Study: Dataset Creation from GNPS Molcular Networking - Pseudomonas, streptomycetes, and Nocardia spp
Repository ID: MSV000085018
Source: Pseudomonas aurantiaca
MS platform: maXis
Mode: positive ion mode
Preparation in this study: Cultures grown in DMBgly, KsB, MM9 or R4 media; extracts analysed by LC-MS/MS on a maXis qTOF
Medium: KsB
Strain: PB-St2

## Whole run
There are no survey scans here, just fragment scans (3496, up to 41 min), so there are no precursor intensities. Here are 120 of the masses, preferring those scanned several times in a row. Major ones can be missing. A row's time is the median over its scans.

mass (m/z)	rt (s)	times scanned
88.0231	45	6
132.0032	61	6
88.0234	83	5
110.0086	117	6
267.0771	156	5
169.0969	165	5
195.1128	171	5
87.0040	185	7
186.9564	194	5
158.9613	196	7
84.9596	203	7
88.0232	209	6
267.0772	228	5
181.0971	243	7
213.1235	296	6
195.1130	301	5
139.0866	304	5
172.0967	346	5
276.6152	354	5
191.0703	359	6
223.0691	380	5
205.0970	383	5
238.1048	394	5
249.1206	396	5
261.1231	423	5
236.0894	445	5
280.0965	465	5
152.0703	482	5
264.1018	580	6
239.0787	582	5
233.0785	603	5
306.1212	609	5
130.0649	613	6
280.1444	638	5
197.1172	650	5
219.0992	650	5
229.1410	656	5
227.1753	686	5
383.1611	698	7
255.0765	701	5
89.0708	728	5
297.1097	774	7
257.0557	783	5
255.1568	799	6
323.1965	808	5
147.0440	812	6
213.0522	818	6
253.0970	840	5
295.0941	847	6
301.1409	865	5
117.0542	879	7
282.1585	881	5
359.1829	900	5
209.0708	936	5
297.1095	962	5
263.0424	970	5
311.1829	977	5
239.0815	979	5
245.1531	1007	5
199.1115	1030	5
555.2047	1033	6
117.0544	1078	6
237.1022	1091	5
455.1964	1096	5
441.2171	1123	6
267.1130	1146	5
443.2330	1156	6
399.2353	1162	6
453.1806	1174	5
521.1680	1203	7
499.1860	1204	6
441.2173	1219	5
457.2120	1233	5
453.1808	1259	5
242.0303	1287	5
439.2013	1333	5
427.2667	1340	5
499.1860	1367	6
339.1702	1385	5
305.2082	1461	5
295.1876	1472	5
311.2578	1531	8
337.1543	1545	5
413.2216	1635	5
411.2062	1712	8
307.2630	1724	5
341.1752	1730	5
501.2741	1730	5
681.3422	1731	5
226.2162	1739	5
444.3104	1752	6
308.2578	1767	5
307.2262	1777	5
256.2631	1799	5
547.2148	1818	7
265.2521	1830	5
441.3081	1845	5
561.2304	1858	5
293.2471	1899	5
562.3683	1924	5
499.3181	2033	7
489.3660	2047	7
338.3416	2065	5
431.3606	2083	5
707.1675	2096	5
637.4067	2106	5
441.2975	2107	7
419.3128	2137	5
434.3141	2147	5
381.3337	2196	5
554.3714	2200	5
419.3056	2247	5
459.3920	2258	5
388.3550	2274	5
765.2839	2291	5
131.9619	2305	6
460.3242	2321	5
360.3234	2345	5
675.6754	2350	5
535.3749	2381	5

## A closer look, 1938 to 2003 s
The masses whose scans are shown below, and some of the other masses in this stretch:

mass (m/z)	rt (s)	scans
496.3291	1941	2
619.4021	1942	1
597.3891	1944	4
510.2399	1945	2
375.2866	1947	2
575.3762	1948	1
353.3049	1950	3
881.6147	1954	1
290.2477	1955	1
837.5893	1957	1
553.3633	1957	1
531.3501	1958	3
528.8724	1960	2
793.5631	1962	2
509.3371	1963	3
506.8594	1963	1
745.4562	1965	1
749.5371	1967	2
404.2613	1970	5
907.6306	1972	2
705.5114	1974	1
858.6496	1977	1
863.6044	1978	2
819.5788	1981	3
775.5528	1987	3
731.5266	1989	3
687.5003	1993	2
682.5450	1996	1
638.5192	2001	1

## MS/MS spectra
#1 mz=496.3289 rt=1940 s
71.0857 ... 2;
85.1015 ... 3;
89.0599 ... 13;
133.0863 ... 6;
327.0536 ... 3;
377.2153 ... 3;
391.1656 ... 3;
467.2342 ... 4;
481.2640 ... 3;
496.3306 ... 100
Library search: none. No formula scored well. By mass alone: 133.0863 C6H13O3+, 89.0599 C4H9O2+, 85.1015 C6H13+, 71.0857 C5H11+.

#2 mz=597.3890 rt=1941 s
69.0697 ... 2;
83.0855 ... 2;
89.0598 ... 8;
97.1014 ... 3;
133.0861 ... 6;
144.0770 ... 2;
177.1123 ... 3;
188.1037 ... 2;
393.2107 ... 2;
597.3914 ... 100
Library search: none. No formula scored well. By mass alone: 144.0770 C5H10N3O2+, 133.0861 C6H13O3+, 97.1014 C7H13+, 89.0598 C4H9O2+, 83.0855 C6H11+, 69.0697 C5H9+.

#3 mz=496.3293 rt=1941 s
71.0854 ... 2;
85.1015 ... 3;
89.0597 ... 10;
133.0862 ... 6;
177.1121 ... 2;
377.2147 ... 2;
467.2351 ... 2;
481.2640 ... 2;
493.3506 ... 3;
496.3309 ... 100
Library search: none. No formula scored well. By mass alone: 133.0862 C6H13O3+, 89.0597 C4H9O2+, 85.1015 C6H13+, 71.0854 C5H11+.

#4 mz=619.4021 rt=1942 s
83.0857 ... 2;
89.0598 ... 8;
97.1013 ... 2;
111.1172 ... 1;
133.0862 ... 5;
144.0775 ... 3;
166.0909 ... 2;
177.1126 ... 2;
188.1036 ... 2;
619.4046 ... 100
Tentative composition C30H60NaO11+.
Peaks:
- m/z 83.0857 C6H11+
- m/z 89.0598 C4H9O2+
- m/z 97.1013 C7H13+
- m/z 111.1172 C8H15+
- m/z 133.0862 C6H13O3+
- m/z 177.1126 C8H17O4+
- m/z 619.4046 C30H60NaO11+ precursor

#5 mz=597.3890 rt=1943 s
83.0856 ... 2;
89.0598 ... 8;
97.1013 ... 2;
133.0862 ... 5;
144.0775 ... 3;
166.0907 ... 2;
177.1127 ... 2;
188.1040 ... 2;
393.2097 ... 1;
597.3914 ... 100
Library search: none. No formula scored well. By mass alone: 133.0862 C6H13O3+, 97.1013 C7H13+, 89.0598 C4H9O2+, 83.0856 C6H11+.

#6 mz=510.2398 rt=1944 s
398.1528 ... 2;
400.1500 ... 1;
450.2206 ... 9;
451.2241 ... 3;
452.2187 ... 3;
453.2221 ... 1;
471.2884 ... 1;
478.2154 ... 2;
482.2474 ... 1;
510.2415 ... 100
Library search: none. No formula scored well. Losses from the precursor: CO to 482.2474, CH4O to 478.2154, C2H4O2 to 450.2206.

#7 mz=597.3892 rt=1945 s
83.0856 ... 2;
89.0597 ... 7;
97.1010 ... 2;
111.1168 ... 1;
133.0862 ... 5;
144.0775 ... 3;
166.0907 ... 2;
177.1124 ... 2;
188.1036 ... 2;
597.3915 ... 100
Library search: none. No formula scored well. By mass alone: 133.0862 C6H13O3+, 111.1168 C8H15+, 97.1010 C7H13+, 89.0597 C4H9O2+, 83.0856 C6H11+.

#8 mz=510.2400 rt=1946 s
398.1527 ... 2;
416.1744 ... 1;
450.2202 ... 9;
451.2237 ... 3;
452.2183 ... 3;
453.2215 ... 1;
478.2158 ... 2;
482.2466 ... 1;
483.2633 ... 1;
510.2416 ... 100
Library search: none. No formula scored well. Losses from the precursor: CO to 482.2466, CH4O to 478.2158, C2H4O2 to 450.2202.

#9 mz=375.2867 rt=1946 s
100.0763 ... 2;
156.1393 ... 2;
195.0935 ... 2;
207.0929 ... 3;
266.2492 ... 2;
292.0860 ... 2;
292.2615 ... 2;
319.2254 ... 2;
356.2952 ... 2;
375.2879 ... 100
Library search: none. No formula scored well. Losses from the precursor: C4H8 to 319.2254. By mass alone: 156.1393 C9H18NO+, 100.0763 C5H10NO+.

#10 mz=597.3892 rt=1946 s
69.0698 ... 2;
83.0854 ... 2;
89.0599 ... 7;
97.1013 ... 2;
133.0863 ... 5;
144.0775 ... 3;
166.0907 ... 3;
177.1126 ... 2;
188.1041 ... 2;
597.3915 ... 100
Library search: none. No formula scored well. By mass alone: 133.0863 C6H13O3+, 97.1013 C7H13+, 89.0599 C4H9O2+, 83.0854 C6H11+, 69.0698 C5H9+.

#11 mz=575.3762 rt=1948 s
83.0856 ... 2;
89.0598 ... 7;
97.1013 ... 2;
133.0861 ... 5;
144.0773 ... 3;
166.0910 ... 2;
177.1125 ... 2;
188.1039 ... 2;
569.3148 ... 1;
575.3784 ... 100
Ion C28H56NaO10+, likely [M+Na]+ of C28H56O10; structure open.
Peaks:
- m/z 83.0856 C6H11+
- m/z 89.0598 C4H9O2+
- m/z 97.1013 C7H13+
- m/z 133.0861 C6H13O3+
- m/z 177.1125 C8H17O4+
- m/z 575.3784 C28H56NaO10+ precursor

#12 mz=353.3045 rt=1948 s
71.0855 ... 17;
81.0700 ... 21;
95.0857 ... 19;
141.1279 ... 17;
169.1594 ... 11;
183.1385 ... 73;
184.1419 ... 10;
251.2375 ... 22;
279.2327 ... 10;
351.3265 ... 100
Tentative composition C22H41O3+. This spectrum alone may not be enough to confirm it.
Peaks:
- m/z 71.0855 C5H11+
- m/z 81.0700 C6H9+
- m/z 95.0857 C7H11+
- m/z 141.1279 C9H17O+
- m/z 169.1594 C11H21O+
- m/z 183.1385 C11H19O2+
- m/z 251.2375 C17H31O+
- m/z 279.2327 C18H31O2+ loss of C4H10O

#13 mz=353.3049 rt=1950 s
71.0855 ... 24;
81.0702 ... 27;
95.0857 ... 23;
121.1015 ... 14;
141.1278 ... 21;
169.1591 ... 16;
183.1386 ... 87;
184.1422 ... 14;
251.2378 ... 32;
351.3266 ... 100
Tentative composition C22H41O3+. This spectrum alone may not be enough to confirm it.
Peaks:
- m/z 71.0855 C5H11+
- m/z 81.0702 C6H9+
- m/z 95.0857 C7H11+
- m/z 121.1015 C9H13+
- m/z 141.1278 C9H17O+
- m/z 169.1591 C11H21O+
- m/z 183.1386 C11H19O2+
- m/z 251.2378 C17H31O+

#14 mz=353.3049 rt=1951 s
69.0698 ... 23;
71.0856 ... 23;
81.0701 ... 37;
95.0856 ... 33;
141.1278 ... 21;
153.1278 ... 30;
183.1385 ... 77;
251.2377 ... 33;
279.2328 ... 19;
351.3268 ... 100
Tentative composition C22H41O3+. This spectrum alone may not be enough to confirm it.
Peaks:
- m/z 69.0698 C5H9+
- m/z 71.0856 C5H11+
- m/z 81.0701 C6H9+
- m/z 95.0856 C7H11+
- m/z 141.1278 C9H17O+
- m/z 153.1278 C10H17O+
- m/z 183.1385 C11H19O2+
- m/z 251.2377 C17H31O+
- m/z 279.2328 C18H31O2+ loss of C4H10O

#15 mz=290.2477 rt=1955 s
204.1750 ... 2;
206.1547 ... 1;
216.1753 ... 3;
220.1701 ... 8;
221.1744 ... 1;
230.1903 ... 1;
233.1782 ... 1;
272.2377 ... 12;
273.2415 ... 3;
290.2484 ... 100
Ion C19H32NO+, likely [M+H]+ of C19H31NO; structure open.
Peaks:
- m/z 204.1750 C14H22N+ loss of C5H10O
- m/z 206.1547 C13H20NO+ loss of C6H12
- m/z 216.1753 C15H22N+ loss of C4H10O
- m/z 220.1701 C14H22NO+ loss of C5H10
- m/z 230.1903 C16H24N+ loss of C3H8O
- m/z 233.1782 C15H23NO+•
- m/z 272.2377 C19H30N+ loss of H2O
- m/z 290.2484 C19H32NO+ precursor

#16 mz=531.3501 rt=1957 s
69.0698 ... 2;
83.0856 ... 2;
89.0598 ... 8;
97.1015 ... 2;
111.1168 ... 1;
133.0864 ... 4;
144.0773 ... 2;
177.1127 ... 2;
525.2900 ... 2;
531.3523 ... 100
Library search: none. Ranked ion formulas (unconfirmed): C26H52NaO9+, score 0.14. By mass alone: 144.0773 C5H10N3O2+, 133.0864 C6H13O3+, 111.1168 C8H15+, 97.1015 C7H13+, 89.0598 C4H9O2+, 83.0856 C6H11+, 69.0698 C5H9+.

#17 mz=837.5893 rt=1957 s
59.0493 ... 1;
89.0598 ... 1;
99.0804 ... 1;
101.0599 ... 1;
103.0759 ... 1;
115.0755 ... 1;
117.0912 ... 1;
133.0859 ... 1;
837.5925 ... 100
Ion C42H86NaO14+, likely [M+Na]+ of C42H86O14; structure open. This ion alone may not settle the call.
Peaks:
- m/z 59.0493 C3H7O+
- m/z 89.0598 C4H9O2+
- m/z 99.0804 C6H11O+
- m/z 101.0599 C5H9O2+
- m/z 103.0759 C5H11O2+
- m/z 115.0755 C6H11O2+
- m/z 117.0912 C6H13O2+
- m/z 133.0859 C6H13O3+
- m/z 837.5925 C42H86NaO14+ precursor

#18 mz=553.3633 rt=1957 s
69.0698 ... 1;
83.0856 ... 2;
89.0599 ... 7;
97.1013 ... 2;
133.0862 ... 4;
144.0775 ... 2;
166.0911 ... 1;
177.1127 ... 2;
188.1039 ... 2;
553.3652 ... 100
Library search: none. No formula scored well. By mass alone: 133.0862 C6H13O3+, 97.1013 C7H13+, 89.0599 C4H9O2+, 83.0856 C6H11+, 69.0698 C5H9+.

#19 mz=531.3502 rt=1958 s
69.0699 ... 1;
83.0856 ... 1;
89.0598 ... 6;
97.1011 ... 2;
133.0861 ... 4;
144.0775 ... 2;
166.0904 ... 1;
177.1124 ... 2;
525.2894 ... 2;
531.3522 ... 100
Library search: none. No formula scored well. By mass alone: 133.0861 C6H13O3+, 97.1011 C7H13+, 89.0598 C4H9O2+, 83.0856 C6H11+, 69.0699 C5H9+.

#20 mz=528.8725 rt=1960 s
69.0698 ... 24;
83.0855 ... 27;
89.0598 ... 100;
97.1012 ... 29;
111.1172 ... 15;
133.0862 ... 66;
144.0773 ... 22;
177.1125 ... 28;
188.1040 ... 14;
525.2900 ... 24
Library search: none. No formula scored well. By mass alone: 144.0773 C5H10N3O2+, 133.0862 C6H13O3+, 111.1172 C8H15+, 97.1012 C7H13+, 89.0598 C4H9O2+, 83.0855 C6H11+, 69.0698 C5H9+.

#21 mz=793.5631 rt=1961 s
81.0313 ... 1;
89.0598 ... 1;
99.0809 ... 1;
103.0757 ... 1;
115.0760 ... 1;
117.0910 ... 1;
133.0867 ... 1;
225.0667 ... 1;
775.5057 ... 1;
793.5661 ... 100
[M+Na]+ of C40H82O13; a weak lead is CCCCCCCCCCCCCCCCOCCOCCOCCOCCOCCOCCOCCOCCOCCOCCOCCOCCO or something close to it. This ion alone may not settle the call.
Peaks:
- m/z 81.0313 C3H6NaO+
- m/z 89.0598 C4H9O2+
- m/z 99.0809 C6H11O+
- m/z 103.0757 C5H11O2+
- m/z 115.0760 C6H11O2+
- m/z 117.0910 C6H13O2+
- m/z 133.0867 C6H13O3+
- m/z 793.5661 C40H82NaO13+ precursor

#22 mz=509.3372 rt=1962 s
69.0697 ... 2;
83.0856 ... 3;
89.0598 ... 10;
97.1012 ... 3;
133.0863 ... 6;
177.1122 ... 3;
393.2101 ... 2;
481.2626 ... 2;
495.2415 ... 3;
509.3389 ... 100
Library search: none. No formula scored well. By mass alone: 133.0863 C6H13O3+, 97.1012 C7H13+, 89.0598 C4H9O2+, 83.0856 C6H11+, 69.0697 C5H9+.

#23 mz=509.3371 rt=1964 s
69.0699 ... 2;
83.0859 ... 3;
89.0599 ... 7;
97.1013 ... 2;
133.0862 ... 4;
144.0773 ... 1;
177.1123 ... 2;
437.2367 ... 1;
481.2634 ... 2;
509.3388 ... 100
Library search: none. No formula scored well. By mass alone: 144.0773 C5H10N3O2+, 133.0862 C6H13O3+, 97.1013 C7H13+, 89.0599 C4H9O2+, 83.0859 C6H11+, 69.0699 C5H9+.

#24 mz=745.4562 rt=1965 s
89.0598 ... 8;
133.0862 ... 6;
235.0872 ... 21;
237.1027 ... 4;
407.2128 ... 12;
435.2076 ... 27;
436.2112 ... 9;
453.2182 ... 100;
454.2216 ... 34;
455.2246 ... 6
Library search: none. No formula scored well. By mass alone: 133.0862 C6H13O3+, 89.0598 C4H9O2+.

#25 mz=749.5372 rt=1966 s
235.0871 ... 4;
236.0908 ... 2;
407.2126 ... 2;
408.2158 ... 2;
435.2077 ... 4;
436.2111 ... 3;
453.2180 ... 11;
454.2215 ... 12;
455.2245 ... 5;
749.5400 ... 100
Ion formula C38H78NaO12+; adduct and structure open. This ion alone may not settle the call.

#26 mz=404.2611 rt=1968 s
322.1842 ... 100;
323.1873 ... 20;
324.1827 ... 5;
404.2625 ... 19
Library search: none. Ranked ion formulas (unconfirmed): C24H38NO2S+, score 0.42.

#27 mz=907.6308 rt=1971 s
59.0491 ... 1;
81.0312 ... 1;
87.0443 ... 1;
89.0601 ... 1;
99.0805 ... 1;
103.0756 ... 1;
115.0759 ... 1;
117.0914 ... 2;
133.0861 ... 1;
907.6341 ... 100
Likely siloxane background ion. This scan alone may not settle the call.

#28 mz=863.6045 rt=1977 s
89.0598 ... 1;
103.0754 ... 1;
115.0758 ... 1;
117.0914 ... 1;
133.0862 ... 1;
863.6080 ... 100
Ion C44H88NaO14+, likely [M+Na]+ of C44H88O14; structure open. This ion alone may not settle the call.
Peaks:
- m/z 89.0598 C4H9O2+
- m/z 103.0754 C5H11O2+
- m/z 115.0758 C6H11O2+
- m/z 117.0914 C6H13O2+
- m/z 133.0862 C6H13O3+
- m/z 863.6080 C44H88NaO14+ precursor

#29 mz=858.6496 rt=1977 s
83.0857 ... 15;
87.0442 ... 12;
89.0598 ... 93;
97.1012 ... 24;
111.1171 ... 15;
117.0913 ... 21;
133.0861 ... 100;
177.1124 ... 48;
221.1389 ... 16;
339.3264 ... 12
Comes out with scan 28, and together they fit one molecule, C44H88O14, as [M+Na]+ there and [M+NH4]+ here. The ion is then C44H92NO14+.
Possible structures for C44H88O14 [M+NH4]+ (probability):
- 0.14 CCCCCCCCC=CCCCCCCCCOCCOCCOCCOCCOCCOCCOCCOCCOCCOCCOCCOCCOCCO (in silico)
- 0.86 none of these
Peaks:
- m/z 83.0857 C6H11+
- m/z 87.0442 C4H7O2+
- m/z 89.0598 C4H9O2+
- m/z 97.1012 C7H13+
- m/z 111.1171 C8H15+
- m/z 117.0913 C6H13O2+
- m/z 133.0861 C6H13O3+
- m/z 177.1124 C8H17O4+
- m/z 221.1389 C10H21O5+
- m/z 339.3264 C22H43O2+

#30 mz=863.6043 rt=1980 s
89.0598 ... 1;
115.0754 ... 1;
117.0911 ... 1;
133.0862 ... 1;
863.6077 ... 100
Ion C44H88NaO14+, likely [M+Na]+ of C44H88O14; structure open. This ion alone may not settle the call.
Peaks:
- m/z 89.0598 C4H9O2+
- m/z 115.0754 C6H11O2+
- m/z 117.0911 C6H13O2+
- m/z 133.0862 C6H13O3+
- m/z 863.6077 C44H88NaO14+ precursor

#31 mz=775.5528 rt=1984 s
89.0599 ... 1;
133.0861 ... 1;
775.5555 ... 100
Ion C40H80NaO12+, likely [M+Na]+ of C40H80O12; structure open. This ion alone may not settle the call.
Peaks:
- m/z 89.0599 C4H9O2+
- m/z 133.0861 C6H13O3+
- m/z 775.5555 C40H80NaO12+ precursor

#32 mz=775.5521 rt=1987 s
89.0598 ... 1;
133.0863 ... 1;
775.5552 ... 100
Ion C40H80NaO12+, likely [M+Na]+ of C40H80O12; structure open. This ion alone may not settle the call.
Peaks:
- m/z 89.0598 C4H9O2+
- m/z 133.0863 C6H13O3+
- m/z 775.5552 C40H80NaO12+ precursor

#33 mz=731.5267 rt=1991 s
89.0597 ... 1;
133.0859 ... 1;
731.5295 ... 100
[M+Na]+ of C38H76O11; a weak lead is CCCCCCCCC=CCCCCCCCCOCCOCCOCCOCCOCCOCCOCCOCCOCCOCCO or something close to it. This ion alone may not settle the call.

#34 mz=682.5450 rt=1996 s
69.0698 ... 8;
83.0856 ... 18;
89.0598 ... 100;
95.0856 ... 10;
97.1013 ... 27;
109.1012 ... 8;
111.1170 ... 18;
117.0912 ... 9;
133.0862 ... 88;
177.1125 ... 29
[M+NH4]+ of C36H72O10; a weak lead is CCCCCCCCC=CCCCCCCCCOCCOCCOCCOCCOCCOCCOCCOCCOCCO or something close to it. Class: Organooxygen compounds.
Peaks:
- m/z 69.0698 C5H9+
- m/z 83.0856 C6H11+
- m/z 95.0856 C7H11+
- m/z 97.1013 C7H13+
- m/z 109.1012 C8H13+
- m/z 111.1170 C8H15+
- m/z 117.0912 C6H13O2+

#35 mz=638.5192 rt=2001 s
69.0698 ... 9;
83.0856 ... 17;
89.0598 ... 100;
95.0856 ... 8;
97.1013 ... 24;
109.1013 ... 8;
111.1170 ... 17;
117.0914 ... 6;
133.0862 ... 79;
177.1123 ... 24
[M+NH4]+ of C34H68O9; a weak lead is CCCCCCCCC=CCCCCCCCCOCCOCCOCCOCCOCCOCCOCCOCCO or something close to it. Class: Organooxygen compounds.
Peaks:
- m/z 69.0698 C5H9+
- m/z 83.0856 C6H11+
- m/z 95.0856 C7H11+
- m/z 97.1013 C7H13+
- m/z 109.1013 C8H13+
- m/z 111.1170 C8H15+
- m/z 117.0914 C6H13O2+

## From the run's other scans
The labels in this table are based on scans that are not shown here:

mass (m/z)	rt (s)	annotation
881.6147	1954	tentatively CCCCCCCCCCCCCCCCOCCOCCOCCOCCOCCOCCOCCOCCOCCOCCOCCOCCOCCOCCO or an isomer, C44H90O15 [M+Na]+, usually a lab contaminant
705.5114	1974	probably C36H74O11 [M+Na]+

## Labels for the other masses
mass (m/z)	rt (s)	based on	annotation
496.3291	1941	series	likely an ethoxylated polymer, in a series with steps of C2H4O
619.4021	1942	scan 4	tentatively C30H60NaO11+, in a PEG-type series, so probably a contaminant
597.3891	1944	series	likely an ethoxylated polymer, in a series with steps of C2H4O
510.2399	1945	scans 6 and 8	unknown
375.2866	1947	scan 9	unknown
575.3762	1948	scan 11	probably C28H56O10 [M+Na]+, in a PEG-type series, so probably a contaminant
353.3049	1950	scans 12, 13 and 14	tentatively C22H41O3+
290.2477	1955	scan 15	probably C19H31NO [M+H]+
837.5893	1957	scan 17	probably C42H86O14 [M+Na]+
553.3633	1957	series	likely an ethoxylated polymer, in a series with steps of C2H4O
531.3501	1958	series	likely an ethoxylated polymer, in a series with steps of C2H4O
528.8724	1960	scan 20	unknown
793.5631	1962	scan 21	tentatively CCCCCCCCCCCCCCCCOCCOCCOCCOCCOCCOCCOCCOCCOCCOCCOCCOCCO or an isomer, C40H82O13 [M+Na]+, usually a lab contaminant
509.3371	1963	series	likely an ethoxylated polymer, in a series with steps of C2H4O
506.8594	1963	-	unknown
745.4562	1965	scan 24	unknown
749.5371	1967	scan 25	probably C38H78NaO12+
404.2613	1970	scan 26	unknown
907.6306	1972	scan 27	probably a siloxane background ion
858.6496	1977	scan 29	probably C44H88O14 [M+NH4]+
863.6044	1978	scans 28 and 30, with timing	probably [M+Na]+ of the molecule that gives 858.6496 (C44H88O14)
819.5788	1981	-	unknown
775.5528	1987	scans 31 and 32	probably C40H80O12 [M+Na]+
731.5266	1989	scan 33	tentatively CCCCCCCCC=CCCCCCCCCOCCOCCOCCOCCOCCOCCOCCOCCOCCOCCO or an isomer, C38H76O11 [M+Na]+, usually a lab contaminant
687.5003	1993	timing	probably [M+Na]+ of the molecule that gives 682.5450 (C36H72O10), usually a lab contaminant
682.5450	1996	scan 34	tentatively CCCCCCCCC=CCCCCCCCCOCCOCCOCCOCCOCCOCCOCCOCCOCCO or an isomer, C36H72O10 [M+NH4]+, usually a lab contaminant
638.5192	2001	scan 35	tentatively CCCCCCCCC=CCCCCCCCCOCCOCCOCCOCCOCCOCCOCCOCCO or an isomer, C34H68O9 [M+NH4]+, usually a lab contaminant

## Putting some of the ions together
- At 1977 s, 2 masses probably come from one molecule, C44H88O14: 858.6496 [M+NH4]+ and 863.6044 [M+Na]+.
- At 1996 s, 2 masses probably come from one molecule, tentatively CCCCCCCCC=CCCCCCCCCOCCOCCOCCOCCOCCOCCOCCOCCOCCO or an isomer (C36H72O10), usually a lab contaminant: 682.5450 [M+NH4]+ and 687.5003 [M+Na]+.